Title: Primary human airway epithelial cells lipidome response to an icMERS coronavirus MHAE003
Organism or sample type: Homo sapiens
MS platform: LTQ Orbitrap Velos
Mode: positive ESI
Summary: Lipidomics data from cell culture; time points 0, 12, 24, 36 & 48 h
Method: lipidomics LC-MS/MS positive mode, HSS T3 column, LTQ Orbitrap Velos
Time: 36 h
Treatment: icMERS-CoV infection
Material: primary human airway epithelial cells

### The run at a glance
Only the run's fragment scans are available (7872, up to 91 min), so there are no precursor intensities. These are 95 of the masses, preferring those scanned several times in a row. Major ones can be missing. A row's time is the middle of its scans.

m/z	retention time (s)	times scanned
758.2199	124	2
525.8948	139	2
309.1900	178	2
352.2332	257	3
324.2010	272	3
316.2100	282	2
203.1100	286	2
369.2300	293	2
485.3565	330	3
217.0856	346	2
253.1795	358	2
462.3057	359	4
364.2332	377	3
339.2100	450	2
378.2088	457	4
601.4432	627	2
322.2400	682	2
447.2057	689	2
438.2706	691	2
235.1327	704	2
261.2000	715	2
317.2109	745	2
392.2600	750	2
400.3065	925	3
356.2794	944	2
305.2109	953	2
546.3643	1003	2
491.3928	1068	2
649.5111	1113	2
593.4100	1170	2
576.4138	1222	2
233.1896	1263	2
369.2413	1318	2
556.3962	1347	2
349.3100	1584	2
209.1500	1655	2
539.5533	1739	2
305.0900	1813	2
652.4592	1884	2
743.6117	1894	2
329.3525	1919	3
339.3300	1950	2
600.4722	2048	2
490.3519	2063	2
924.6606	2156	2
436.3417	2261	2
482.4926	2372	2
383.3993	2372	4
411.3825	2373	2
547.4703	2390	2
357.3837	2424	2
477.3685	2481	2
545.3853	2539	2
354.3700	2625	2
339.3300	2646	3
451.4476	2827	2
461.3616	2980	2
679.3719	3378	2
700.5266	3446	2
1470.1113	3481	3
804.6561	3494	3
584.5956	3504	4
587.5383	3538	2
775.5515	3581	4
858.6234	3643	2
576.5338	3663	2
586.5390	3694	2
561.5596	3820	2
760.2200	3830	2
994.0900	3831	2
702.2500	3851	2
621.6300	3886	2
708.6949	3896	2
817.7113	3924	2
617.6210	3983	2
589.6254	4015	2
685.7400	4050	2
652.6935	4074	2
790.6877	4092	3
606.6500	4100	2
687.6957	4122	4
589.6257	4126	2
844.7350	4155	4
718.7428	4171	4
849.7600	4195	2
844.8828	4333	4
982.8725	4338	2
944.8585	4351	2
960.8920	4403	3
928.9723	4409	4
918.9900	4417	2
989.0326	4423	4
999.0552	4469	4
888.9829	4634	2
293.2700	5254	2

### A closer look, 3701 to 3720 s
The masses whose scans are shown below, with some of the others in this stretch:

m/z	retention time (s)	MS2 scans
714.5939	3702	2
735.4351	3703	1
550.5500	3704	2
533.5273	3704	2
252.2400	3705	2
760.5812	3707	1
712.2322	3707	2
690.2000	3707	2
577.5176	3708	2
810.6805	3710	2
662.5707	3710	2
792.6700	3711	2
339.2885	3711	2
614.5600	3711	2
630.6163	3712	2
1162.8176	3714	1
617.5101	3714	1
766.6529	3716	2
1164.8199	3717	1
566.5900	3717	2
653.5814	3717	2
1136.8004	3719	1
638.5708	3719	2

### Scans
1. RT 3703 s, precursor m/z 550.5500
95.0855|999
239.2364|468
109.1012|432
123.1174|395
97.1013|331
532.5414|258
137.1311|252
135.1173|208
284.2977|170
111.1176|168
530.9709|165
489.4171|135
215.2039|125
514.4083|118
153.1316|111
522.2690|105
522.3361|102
Neutral losses: H2O to 532.5414. Small ions: 135.1173 C10H15+, 123.1174 C9H15+, 111.1176 C8H15+, 109.1012 C8H13+, 97.1013 C7H13+, 95.0855 C7H11+.

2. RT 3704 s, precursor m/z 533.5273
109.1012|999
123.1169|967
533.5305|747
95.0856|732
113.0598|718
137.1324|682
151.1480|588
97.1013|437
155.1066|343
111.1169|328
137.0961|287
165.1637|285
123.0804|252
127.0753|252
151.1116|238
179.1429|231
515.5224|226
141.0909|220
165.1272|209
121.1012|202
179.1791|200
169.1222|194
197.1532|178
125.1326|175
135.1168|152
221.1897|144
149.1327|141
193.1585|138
Ion C36H69O2+, likely [M+H]+ of C36H68O2; structure open.
Annotated peaks:
95.0856: C7H11+
97.1013: C7H13+
109.1012: C8H13+
111.1169: C8H15+
113.0598: C6H9O2+
121.1012: C9H13+
123.0804: C8H11O+
123.1169: C9H15+
125.1326: C9H17+
127.0753: C7H11O2+
135.1168: C10H15+
137.0961: C9H13O+
137.1324: C10H17+
141.0909: C8H13O2+
149.1327: C11H17+
151.1116: C10H15O+
151.1480: C11H19+
155.1066: C9H15O2+
165.1272: C11H17O+
165.1637: C12H21+
169.1222: C10H17O2+
179.1429: C12H19O+
179.1791: C13H23+
193.1585: C13H21O+
197.1532: C12H21O2+
221.1897: C15H25O+
533.5305: precursor

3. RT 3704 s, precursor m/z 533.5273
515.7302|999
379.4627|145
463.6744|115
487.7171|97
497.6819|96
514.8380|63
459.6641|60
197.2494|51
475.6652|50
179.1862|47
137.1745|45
Composition C36H69O2+; not identified further. A better scan would help confirm this. Much of the strong signal is not assigned to this ion.

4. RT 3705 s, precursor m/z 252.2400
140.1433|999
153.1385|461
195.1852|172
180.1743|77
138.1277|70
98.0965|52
Not annotated.

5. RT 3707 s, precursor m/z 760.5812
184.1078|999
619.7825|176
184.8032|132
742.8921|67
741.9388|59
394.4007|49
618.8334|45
Best ion formula, uncertain: C42H83NO8P+. A better scan would help confirm this.

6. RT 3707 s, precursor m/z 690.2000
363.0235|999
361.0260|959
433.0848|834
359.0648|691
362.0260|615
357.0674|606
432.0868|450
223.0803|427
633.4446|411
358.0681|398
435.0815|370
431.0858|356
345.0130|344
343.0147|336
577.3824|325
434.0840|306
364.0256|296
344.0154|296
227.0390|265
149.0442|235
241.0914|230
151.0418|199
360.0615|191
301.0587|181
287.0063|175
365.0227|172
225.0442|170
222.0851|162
Candidate ion formulas, none certain: C32H36NO16+ 0.19.

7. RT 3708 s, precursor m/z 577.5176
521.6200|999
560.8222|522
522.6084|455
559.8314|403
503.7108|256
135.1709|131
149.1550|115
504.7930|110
Composition C37H69O4+; not identified further. A better scan would help confirm this.

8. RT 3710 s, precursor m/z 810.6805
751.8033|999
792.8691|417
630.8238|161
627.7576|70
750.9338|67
Best ion formula, uncertain: C48H92NO8+. This ion alone may not settle the call. Much of the strong signal is not assigned to this ion.

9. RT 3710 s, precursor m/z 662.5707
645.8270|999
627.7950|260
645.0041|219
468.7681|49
Composition C41H76NO5+; not identified further. A better scan would help confirm this. Much of the strong signal is not assigned to this ion.

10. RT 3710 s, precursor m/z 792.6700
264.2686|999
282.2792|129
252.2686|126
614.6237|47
Probably HexCer 42:2;O2, C48H91NO8, as [M+H-H2O]+.
Annotated peaks:
252.2686: C17H34N+
264.2686: C18H34N+
282.2792: C18H36NO+
614.6237: C42H80NO+

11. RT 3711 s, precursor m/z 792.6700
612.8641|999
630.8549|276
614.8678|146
Composition C48H90NO7+; not identified further. A better scan would help confirm this. Much of the strong signal is not assigned to this ion.

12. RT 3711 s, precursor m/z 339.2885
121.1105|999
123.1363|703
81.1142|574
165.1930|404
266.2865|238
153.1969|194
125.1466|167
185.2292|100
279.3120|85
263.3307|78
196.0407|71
Composition C21H39O3+; not identified further. A better scan would help confirm this. Much of the strong signal is not assigned to this ion.

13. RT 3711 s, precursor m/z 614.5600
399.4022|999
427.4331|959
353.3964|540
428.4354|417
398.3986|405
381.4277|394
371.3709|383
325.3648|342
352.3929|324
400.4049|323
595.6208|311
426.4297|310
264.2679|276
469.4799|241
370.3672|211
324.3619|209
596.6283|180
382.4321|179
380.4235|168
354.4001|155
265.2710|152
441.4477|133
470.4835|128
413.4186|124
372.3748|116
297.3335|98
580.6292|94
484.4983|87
Best ion formula, uncertain: C37H74NO5+. What was isolated is the M+2 isotope of that ion.

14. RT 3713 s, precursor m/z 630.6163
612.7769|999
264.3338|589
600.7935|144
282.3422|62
Composition C42H80NO2+; not identified further. A better scan would help confirm this. Much of the strong signal is not assigned to this ion.

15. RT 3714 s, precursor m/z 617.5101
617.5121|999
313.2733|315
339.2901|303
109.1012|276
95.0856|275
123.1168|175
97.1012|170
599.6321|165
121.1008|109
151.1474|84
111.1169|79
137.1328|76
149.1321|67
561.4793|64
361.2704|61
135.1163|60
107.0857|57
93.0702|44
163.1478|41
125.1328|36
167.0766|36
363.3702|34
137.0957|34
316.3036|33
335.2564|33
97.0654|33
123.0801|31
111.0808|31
Best ion formula, uncertain: C37H70NaO5+.
Annotated peaks:
93.0702: C7H9+
95.0856: C7H11+
97.0654: C6H9O+
97.1012: C7H13+
107.0857: C8H11+
109.1012: C8H13+
111.0808: C7H11O+
111.1169: C8H15+
121.1008: C9H13+
123.0801: C8H11O+
123.1168: C9H15+
125.1328: C9H17+
135.1163: C10H15+
137.0957: C9H13O+
137.1328: C10H17+
149.1321: C11H17+
151.1474: C11H19+
163.1478: C12H19+
313.2733: C19H37O3+
339.2901: C21H39O3+
361.2704: C21H38NaO3+
617.5121: precursor

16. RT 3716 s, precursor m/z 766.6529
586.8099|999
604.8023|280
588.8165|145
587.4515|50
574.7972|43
Composition C46H88NO7+; not identified further. A better scan would help confirm this. Much of the strong signal is not assigned to this ion.

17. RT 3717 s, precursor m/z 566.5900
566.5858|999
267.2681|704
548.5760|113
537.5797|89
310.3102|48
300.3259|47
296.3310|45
Ion C37H76NO2+, likely [M+H]+ of C37H75NO2; structure open. A better scan would help confirm this.
Annotated peaks:
267.2681: C18H35O+
296.3310: C20H42N+
300.3259: C19H42NO+
310.3102: C20H40NO+
548.5760: C37H74NO+
566.5858: precursor

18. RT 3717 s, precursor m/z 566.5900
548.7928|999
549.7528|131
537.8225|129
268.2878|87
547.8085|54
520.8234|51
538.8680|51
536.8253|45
Best ion formula, uncertain: C37H76NO2+. A better scan would help confirm this.

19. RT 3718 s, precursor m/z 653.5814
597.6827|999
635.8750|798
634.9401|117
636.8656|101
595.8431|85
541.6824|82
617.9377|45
Reads as inorganic or metal-containing ion. A better scan would help confirm this.

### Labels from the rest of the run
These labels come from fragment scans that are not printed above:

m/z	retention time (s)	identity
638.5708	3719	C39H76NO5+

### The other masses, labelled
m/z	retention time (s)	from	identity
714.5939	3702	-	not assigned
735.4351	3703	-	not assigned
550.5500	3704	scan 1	not assigned
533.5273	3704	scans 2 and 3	probably C36H68O2 [M+H]+
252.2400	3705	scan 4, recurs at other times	not assigned (perhaps background, or a peak's tail)
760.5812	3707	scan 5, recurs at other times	tentatively C42H83NO8P+ (perhaps background, or a peak's tail)
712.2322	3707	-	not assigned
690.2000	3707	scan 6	not assigned
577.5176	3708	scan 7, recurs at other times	probably C37H69O4+ (perhaps background, or a peak's tail)
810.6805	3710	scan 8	tentatively C48H92NO8+ (the spectrum may be mixed)
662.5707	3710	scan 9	probably C41H76NO5+ (the spectrum may be mixed)
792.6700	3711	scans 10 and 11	likely HexCer 42:2;O2, C48H91NO8 [M+H-H2O]+
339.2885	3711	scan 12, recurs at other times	probably C21H39O3+ (the spectrum may be mixed) (perhaps background, or a peak's tail)
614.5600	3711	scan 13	perhaps an isotope peak of C37H74NO5+
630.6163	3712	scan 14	probably C42H80NO2+ (the spectrum may be mixed)
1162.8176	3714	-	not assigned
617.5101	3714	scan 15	tentatively C37H70NaO5+
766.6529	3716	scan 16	probably C46H88NO7+ (the spectrum may be mixed)
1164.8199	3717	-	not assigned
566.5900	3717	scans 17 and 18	probably C37H75NO2 [M+H]+
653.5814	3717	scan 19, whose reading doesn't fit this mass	not assigned
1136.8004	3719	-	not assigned